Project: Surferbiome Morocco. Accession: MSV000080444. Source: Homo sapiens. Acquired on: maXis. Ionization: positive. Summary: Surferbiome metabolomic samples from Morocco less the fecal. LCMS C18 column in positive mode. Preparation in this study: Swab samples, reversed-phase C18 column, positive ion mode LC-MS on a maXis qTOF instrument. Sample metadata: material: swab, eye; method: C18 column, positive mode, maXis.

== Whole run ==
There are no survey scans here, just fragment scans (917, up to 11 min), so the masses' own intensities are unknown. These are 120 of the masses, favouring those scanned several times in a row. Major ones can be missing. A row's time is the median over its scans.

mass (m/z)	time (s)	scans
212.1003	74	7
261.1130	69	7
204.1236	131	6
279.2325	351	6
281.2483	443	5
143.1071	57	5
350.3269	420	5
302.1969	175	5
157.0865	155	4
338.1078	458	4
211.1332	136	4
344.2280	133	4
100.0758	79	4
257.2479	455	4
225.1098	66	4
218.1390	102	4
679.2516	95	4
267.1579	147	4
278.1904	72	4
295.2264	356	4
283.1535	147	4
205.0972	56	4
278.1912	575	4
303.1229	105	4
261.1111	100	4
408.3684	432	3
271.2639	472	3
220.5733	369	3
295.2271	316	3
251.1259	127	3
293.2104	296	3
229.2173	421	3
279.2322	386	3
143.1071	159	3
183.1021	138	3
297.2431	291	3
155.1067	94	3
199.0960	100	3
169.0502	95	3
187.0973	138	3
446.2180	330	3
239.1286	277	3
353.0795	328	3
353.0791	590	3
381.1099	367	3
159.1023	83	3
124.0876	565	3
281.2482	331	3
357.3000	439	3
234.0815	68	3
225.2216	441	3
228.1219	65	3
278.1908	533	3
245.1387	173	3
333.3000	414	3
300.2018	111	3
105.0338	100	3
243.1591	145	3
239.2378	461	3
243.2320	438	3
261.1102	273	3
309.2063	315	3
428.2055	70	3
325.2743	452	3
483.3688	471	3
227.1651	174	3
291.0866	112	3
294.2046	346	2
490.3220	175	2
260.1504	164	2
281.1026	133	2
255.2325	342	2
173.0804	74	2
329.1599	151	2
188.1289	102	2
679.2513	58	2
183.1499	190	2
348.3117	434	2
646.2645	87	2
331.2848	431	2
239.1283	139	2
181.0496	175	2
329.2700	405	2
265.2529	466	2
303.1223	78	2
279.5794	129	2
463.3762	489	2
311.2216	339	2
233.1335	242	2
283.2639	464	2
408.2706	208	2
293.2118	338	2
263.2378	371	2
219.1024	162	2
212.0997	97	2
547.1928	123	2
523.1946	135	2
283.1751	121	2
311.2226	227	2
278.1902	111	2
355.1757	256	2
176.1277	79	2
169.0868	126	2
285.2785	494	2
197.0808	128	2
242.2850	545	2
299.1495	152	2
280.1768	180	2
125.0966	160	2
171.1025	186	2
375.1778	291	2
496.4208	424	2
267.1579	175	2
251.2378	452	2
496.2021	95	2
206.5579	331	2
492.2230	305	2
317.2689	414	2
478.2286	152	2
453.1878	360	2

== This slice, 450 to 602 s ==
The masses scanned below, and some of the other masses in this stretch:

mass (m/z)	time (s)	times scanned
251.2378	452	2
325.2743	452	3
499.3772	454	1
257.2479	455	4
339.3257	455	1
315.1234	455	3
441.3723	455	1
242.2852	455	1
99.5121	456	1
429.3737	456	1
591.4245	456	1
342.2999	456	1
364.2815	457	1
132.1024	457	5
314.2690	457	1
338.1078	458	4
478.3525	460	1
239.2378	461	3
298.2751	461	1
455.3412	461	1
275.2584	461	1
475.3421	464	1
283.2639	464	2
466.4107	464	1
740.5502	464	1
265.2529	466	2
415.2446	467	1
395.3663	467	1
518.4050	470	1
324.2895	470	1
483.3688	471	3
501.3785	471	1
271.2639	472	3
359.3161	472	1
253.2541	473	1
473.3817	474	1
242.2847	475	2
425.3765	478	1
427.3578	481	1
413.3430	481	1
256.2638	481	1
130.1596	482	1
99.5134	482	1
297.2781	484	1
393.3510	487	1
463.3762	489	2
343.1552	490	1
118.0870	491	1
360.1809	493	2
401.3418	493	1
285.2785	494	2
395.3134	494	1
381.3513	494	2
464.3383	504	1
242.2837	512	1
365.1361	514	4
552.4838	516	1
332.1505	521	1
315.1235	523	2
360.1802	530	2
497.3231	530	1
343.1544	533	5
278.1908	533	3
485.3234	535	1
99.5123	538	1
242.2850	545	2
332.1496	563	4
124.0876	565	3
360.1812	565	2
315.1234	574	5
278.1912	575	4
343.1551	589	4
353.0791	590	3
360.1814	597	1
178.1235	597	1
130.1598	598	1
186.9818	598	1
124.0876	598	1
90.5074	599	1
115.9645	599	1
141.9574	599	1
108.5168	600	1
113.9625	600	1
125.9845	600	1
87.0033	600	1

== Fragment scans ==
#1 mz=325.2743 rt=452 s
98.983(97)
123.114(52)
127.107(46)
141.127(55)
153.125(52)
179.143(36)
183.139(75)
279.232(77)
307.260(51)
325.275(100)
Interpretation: Best ion formula, uncertain: C20H37O3+. A better scan would help confirm this. Some main peaks are unassigned, so the spectrum may be mixed.

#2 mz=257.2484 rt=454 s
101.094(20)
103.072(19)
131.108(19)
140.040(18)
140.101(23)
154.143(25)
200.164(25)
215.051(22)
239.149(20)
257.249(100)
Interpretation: Best ion formula, uncertain: C16H33O2+. Some main peaks are unassigned, so the spectrum may be mixed.

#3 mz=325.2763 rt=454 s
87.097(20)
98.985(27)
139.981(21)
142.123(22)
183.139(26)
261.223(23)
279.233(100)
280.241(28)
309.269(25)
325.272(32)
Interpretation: Best ion formula, uncertain: C20H37O3+. Some main peaks are unassigned, so the spectrum may be mixed.

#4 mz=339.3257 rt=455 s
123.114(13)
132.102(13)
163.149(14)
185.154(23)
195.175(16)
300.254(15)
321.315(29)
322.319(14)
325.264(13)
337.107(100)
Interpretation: Neutral losses: H2O to 321.315.

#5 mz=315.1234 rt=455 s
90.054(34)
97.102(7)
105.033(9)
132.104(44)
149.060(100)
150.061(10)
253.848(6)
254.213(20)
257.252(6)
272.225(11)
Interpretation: [M+H]+ of C18H18O5; a weak lead is Diethylene glycol dibenzoate, O=C(OCCOCCOC(=O)c1ccccc1)c1ccccc1 or something close to it.

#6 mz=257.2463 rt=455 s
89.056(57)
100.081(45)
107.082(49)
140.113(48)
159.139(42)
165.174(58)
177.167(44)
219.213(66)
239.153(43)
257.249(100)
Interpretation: Best ion formula, uncertain: C16H33O2+. A better scan would help confirm this. Some main peaks are unassigned, so the spectrum may be mixed.

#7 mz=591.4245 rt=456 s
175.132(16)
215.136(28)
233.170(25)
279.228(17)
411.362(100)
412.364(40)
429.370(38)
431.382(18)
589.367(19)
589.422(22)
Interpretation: Best ion formula, uncertain: C35H59O7+. A better scan would help confirm this. Some main peaks are unassigned, so the spectrum may be mixed.

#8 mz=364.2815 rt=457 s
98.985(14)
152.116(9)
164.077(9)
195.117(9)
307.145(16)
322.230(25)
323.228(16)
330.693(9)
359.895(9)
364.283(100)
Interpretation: The ion is C20H39NNaO3+. This ion alone may not settle the call.

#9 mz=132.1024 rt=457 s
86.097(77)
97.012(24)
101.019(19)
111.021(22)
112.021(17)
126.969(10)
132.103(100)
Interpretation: The ion is C6H14NO2+. A better scan would help confirm this.

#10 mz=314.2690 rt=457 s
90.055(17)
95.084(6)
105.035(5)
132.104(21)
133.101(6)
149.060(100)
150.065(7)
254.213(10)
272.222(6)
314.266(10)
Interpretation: Best ion formula, uncertain: C18H36NO3+.

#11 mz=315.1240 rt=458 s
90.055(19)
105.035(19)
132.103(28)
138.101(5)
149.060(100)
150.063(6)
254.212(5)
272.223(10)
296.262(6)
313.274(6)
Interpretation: [M+H]+ of C18H18O5; best candidate, uncertain: Diethylene glycol dibenzoate, O=C(OCCOCCOC(=O)c1ccccc1)c1ccccc1. Confidence 0.54.
Peak formulas, by exact mass:
- 149.060 = C9H9O2+
- 105.035 = C7H5O+
Ranked candidates for C18H18O5 [M+H]+:
- 0.54 Diethylene glycol dibenzoate, O=C(OCCOCCOC(=O)c1ccccc1)c1ccccc1
- 0.46 not listed

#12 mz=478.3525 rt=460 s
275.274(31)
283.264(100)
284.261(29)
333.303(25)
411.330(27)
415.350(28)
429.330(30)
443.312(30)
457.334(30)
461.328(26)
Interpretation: Neutral losses: NH3 to 461.328, C8H13NO5 to 275.274.

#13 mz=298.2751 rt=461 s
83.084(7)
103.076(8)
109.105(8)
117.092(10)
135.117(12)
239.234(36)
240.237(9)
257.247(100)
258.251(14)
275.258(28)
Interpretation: Best ion formula, uncertain: C18H36NO2+. A better scan would help confirm this. Confidence 0.83.
Peak formulas, by exact mass:
- 257.247 = C16H33O2+ (loss of C2H3N)
- 135.117 = C10H15+
- 117.092 = C6H13O2+
- 103.076 = C5H11O2+

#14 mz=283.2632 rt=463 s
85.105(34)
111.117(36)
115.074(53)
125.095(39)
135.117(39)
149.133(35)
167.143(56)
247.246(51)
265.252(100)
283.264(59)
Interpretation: The ion is C18H35O2+.

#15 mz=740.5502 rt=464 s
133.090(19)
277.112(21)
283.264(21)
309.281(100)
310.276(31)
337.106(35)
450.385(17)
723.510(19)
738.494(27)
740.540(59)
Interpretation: Formula candidates: C38H79NO10P+ 0.14; C45H74NO7+ 0.12.

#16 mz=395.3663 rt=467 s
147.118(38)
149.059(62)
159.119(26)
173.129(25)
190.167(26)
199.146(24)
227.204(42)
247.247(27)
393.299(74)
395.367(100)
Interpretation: By mass alone: 159.119 C12H15+, 147.118 C11H15+.

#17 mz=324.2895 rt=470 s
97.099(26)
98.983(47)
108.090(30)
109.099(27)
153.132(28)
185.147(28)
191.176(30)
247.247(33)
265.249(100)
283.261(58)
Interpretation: Best ion formula, uncertain: C20H38NO2+. A better scan would help confirm this. Some main peaks are unassigned, so the spectrum may be mixed.

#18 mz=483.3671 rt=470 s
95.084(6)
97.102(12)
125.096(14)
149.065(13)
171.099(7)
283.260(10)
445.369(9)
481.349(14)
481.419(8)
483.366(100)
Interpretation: By mass alone: 97.102 C7H13+.

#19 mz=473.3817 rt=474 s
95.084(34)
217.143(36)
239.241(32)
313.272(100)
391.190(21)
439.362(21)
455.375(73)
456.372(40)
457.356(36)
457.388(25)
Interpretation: Best ion formula, uncertain: C27H53O6+. A better scan would help confirm this.

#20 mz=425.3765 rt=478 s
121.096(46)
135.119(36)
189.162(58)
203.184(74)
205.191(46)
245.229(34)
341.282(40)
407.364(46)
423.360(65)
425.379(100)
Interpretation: Best ion formula, uncertain: C30H49O+. A better scan would help confirm this. Some main peaks are unassigned, so the spectrum may be mixed.

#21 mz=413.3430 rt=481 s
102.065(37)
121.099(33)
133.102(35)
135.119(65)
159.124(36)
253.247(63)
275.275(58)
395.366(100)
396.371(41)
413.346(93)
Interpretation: Best ion formula, uncertain: C28H45O2+. A better scan would help confirm this. Some main peaks are unassigned, so the spectrum may be mixed.

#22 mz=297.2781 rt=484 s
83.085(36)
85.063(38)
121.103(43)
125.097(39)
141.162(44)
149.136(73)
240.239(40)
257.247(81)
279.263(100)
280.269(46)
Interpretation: Best ion formula, uncertain: C19H37O2+. A better scan would help confirm this. Some main peaks are unassigned, so the spectrum may be mixed.

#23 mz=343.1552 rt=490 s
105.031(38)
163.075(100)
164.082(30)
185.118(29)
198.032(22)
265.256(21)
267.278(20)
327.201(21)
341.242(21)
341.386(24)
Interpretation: The ion is C20H23O5+. A better scan would help confirm this. Some main peaks are unassigned, so the spectrum may be mixed.

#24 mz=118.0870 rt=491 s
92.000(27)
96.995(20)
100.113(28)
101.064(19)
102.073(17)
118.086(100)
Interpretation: Best ion formula, uncertain: C5H12NO2+.

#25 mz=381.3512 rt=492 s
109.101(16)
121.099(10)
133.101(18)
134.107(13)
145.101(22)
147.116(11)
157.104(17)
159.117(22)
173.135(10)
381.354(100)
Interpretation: Best ion formula, uncertain: C28H45+.

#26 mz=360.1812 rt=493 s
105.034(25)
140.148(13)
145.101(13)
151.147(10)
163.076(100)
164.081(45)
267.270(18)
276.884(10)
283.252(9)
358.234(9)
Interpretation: The ion is C20H26NO5+. A better scan would help confirm this. Confidence 0.93.
Peak formulas, by exact mass:
- 163.076 = C10H11O2+
- 105.034 = C7H5O+

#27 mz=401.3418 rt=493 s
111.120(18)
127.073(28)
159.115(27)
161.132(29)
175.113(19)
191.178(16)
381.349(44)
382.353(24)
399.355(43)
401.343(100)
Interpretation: Best ion formula, uncertain: C27H45O2+. A better scan would help confirm this.

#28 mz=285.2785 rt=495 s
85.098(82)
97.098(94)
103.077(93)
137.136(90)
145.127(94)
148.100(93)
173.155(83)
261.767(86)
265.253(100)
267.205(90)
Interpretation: Best ion formula, uncertain: C18H37O2+. A better scan would help confirm this. Some main peaks are unassigned, so the spectrum may be mixed.

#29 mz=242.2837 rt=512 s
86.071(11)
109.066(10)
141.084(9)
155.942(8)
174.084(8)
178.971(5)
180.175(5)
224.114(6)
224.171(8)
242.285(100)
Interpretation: Best ion formula, uncertain: C16H36N+. A better scan would help confirm this.

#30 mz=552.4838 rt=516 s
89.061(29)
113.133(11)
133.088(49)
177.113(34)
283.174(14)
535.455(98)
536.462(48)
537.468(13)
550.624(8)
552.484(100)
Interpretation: The ion is C30H66NO7+. Confidence 0.98. Class: Organooxygen compounds.
Peak formulas, by exact mass:
- 552.484 = precursor
- 536.462 = C29H62NO7+ (loss of CH4)
- 113.133 = C8H17+

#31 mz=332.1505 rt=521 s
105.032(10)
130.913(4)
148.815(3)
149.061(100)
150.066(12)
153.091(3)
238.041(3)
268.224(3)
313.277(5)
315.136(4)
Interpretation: [M+NH4]+ of C18H18O5, probably Diethylene glycol dibenzoate, O=C(OCCOCCOC(=O)c1ccccc1)c1ccccc1. A better scan would help confirm this. Confidence 0.73.
Peak formulas, by exact mass:
- 149.061 = C9H9O2+ (piece *CCOC(=O)c1ccccc1)
Ranked candidates for C18H18O5 [M+NH4]+:
- 0.73 Diethylene glycol dibenzoate, O=C(OCCOCCOC(=O)c1ccccc1)c1ccccc1
- 0.27 not listed

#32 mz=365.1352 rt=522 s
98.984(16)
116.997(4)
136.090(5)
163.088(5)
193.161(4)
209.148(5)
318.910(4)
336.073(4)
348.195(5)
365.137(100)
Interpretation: The ion is C20H22NaO5+. This ion alone may not settle the call.

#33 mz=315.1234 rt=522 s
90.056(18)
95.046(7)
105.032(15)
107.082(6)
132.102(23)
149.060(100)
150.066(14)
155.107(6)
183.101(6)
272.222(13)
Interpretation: [M+H]+ of C18H18O5; a weak lead is Diethylene glycol dibenzoate, O=C(OCCOCCOC(=O)c1ccccc1)c1ccccc1 or something close to it. Confidence 0.57.
Peak formulas, by exact mass:
- 149.060 = C9H9O2+
Ranked candidates for C18H18O5 [M+H]+:
- 0.43 Diethylene glycol dibenzoate, O=C(OCCOCCOC(=O)c1ccccc1)c1ccccc1
- 0.57 not listed

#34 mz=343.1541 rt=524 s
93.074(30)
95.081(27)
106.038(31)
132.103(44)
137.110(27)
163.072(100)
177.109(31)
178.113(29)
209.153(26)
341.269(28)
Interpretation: Best ion formula, uncertain: C20H23O5+. A better scan would help confirm this. Some main peaks are unassigned, so the spectrum may be mixed.

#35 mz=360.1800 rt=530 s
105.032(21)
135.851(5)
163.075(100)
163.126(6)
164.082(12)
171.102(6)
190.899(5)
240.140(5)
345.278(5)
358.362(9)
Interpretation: Best ion formula, uncertain: C20H26NO5+. A better scan would help confirm this. Confidence 0.86.
Peak formulas, by exact mass:
- 240.140 = C16H18NO+
- 171.102 = C9H15O3+
- 163.075 = C10H11O2+

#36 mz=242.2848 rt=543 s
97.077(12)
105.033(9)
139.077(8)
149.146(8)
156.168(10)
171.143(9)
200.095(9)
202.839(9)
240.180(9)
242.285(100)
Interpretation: Best ion formula, uncertain: C16H36N+. A better scan would help confirm this.

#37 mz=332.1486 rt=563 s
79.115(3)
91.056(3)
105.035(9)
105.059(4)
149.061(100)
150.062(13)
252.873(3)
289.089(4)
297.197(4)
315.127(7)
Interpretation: [M+NH4]+ of C18H18O5, probably Diethylene glycol dibenzoate, O=C(OCCOCCOC(=O)c1ccccc1)c1ccccc1. A better scan would help confirm this. Confidence 0.70.
Peak formulas, by exact mass:
- 315.127 = C18H19O5+ (loss of NH3)
- 149.061 = C9H9O2+ (piece *CCOC(=O)c1ccccc1)
- 105.035 = C7H5O+ benzoyl
Ranked candidates for C18H18O5 [M+NH4]+:
- 0.70 Diethylene glycol dibenzoate, O=C(OCCOCCOC(=O)c1ccccc1)c1ccccc1
- 0.30 not listed

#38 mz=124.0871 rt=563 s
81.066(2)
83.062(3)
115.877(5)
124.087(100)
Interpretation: The ion is C6H10N3+. A better scan would help confirm this.

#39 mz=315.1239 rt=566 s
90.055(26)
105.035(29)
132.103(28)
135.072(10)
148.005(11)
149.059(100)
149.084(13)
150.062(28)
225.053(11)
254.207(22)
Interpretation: [M+H]+ of C18H18O5; a weak lead is Diethylene glycol dibenzoate, O=C(OCCOCCOC(=O)c1ccccc1)c1ccccc1 or something close to it.

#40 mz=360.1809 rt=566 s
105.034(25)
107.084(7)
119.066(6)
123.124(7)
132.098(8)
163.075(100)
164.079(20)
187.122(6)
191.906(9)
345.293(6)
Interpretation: Best ion formula, uncertain: C20H26NO5+. Confidence 0.57.
Peak formulas, by exact mass:
- 163.075 = C10H11O2+
- 105.034 = C7H5O+

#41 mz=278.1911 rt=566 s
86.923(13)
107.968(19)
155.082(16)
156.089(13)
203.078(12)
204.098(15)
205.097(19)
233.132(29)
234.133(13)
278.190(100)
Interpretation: Best ion formula, uncertain: C20H24N+.

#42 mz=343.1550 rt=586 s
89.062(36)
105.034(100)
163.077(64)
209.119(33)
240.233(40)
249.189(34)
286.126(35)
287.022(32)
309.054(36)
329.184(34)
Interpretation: The ion is C20H23O5+. A better scan would help confirm this. Some main peaks are unassigned, so the spectrum may be mixed.

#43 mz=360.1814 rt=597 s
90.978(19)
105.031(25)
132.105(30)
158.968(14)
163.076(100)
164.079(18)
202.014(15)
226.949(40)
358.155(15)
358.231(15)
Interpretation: Best ion formula, uncertain: C20H26NO5+. A better scan would help confirm this. Some main peaks are unassigned, so the spectrum may be mixed.

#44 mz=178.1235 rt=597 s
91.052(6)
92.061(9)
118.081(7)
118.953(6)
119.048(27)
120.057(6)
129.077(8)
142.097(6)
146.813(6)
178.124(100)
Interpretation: The ion is C11H16NO+. A better scan would help confirm this.

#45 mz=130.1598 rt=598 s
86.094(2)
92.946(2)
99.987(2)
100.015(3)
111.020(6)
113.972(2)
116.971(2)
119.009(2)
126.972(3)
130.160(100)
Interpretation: Best ion formula, uncertain: C8H20N+.

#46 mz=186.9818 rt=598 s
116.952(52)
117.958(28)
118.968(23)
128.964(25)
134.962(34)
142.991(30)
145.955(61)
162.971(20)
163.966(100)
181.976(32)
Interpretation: Likely inorganic or metal-containing ion. Confidence 0.80.

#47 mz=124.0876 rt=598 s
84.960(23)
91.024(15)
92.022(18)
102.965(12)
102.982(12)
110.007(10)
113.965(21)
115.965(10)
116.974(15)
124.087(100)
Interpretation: Best ion formula, uncertain: C6H10N3+. The call may need more than this one scan.

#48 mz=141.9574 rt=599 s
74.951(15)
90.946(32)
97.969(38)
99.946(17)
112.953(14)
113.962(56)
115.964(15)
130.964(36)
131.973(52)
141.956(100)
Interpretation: Likely inorganic or metal-containing ion. Confidence 0.80.

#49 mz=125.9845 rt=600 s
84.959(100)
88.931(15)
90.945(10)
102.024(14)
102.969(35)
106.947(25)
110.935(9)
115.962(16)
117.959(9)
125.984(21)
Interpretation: Likely inorganic or metal-containing ion. Confidence 0.80.

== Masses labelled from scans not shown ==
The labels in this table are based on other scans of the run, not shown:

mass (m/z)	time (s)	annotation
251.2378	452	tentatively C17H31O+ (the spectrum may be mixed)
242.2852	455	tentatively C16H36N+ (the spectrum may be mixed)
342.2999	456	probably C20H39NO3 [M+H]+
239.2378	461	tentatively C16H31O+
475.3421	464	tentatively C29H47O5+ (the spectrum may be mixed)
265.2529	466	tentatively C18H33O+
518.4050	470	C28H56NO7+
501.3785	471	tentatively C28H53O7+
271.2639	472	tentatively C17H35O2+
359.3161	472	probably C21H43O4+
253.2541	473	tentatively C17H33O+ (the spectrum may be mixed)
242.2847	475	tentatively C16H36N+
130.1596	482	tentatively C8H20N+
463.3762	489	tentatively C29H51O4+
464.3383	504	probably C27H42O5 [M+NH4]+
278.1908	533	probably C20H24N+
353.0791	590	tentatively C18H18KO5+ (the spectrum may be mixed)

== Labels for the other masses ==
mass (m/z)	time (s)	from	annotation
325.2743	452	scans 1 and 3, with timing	probably [M+H-NH3]+ of the molecule that gives 342.2999 (C20H39NO3)
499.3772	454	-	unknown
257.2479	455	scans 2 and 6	tentatively C16H33O2+ (the spectrum may be mixed)
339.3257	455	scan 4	unknown
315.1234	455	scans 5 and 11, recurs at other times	tentatively Diethylene glycol dibenzoate or an isomer, C18H18O5 [M+H]+, usually a lab contaminant (perhaps background, or a peak's tail)
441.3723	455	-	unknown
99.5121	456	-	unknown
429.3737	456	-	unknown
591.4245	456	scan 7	tentatively C35H59O7+ (the spectrum may be mixed)
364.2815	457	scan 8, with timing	probably [M+Na]+ of the molecule that gives 342.2999 (C20H39NO3)
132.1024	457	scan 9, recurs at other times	probably C6H14NO2+ (perhaps background, or a peak's tail)
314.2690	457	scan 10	tentatively C18H36NO3+
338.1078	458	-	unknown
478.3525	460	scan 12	unknown
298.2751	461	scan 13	tentatively C18H36NO2+
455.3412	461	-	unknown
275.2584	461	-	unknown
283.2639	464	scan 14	probably C18H35O2+
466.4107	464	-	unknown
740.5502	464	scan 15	unknown
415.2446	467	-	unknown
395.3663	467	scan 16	unknown
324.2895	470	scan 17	tentatively C20H38NO2+ (the spectrum may be mixed)
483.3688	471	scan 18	unknown
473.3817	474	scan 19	tentatively C27H53O6+
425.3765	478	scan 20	tentatively C30H49O+ (the spectrum may be mixed)
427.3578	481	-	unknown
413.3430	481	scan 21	tentatively C28H45O2+ (the spectrum may be mixed)
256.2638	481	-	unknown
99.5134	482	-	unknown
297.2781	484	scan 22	tentatively C19H37O2+ (the spectrum may be mixed)
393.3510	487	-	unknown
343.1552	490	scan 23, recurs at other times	probably C20H23O5+ (the spectrum may be mixed) (perhaps background, or a peak's tail)
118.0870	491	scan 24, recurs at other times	tentatively C5H12NO2+ (perhaps background, or a peak's tail)
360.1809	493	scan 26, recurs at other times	probably C20H26NO5+ (perhaps background, or a peak's tail)
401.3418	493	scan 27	tentatively C27H45O2+
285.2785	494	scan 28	tentatively C18H37O2+ (the spectrum may be mixed)
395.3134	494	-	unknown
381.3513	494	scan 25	tentatively C28H45+
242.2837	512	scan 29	tentatively C16H36N+
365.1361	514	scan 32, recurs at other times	probably C20H22NaO5+ (perhaps background, or a peak's tail)
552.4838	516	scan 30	C30H66NO7+
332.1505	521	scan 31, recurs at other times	likely Diethylene glycol dibenzoate, C18H18O5 [M+NH4]+, usually a lab contaminant (perhaps background, or a peak's tail)
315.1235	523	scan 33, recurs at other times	tentatively Diethylene glycol dibenzoate or an isomer, C18H18O5 [M+H]+, usually a lab contaminant (perhaps background, or a peak's tail)
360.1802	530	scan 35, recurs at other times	tentatively C20H26NO5+ (perhaps background, or a peak's tail)
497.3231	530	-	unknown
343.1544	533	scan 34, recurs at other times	tentatively C20H23O5+ (the spectrum may be mixed) (perhaps background, or a peak's tail)
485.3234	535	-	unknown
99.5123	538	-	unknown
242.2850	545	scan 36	tentatively C16H36N+
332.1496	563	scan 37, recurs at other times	likely Diethylene glycol dibenzoate, C18H18O5 [M+NH4]+, usually a lab contaminant (perhaps background, or a peak's tail)
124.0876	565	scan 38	probably C6H10N3+
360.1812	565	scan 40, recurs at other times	tentatively C20H26NO5+ (perhaps background, or a peak's tail)
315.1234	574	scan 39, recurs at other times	tentatively Diethylene glycol dibenzoate or an isomer, C18H18O5 [M+H]+, usually a lab contaminant (perhaps background, or a peak's tail)
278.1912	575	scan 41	tentatively C20H24N+
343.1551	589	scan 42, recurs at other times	probably C20H23O5+ (the spectrum may be mixed) (perhaps background, or a peak's tail)
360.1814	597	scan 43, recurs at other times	tentatively C20H26NO5+ (the spectrum may be mixed) (perhaps background, or a peak's tail)
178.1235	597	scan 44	probably C11H16NO+
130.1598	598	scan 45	tentatively C8H20N+
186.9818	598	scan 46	probably an inorganic or metal-containing ion
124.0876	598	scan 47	tentatively C6H10N3+
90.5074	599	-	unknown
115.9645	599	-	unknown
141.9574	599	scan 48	probably an inorganic or metal-containing ion
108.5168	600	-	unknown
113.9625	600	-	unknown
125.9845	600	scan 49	probably an inorganic or metal-containing ion
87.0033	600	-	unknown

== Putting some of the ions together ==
- At 456 s, 3 masses probably come from one molecule, C20H39NO3: 342.2999 [M+H]+, 364.2815 [M+Na]+ and 325.2743 [M+H-NH3]+.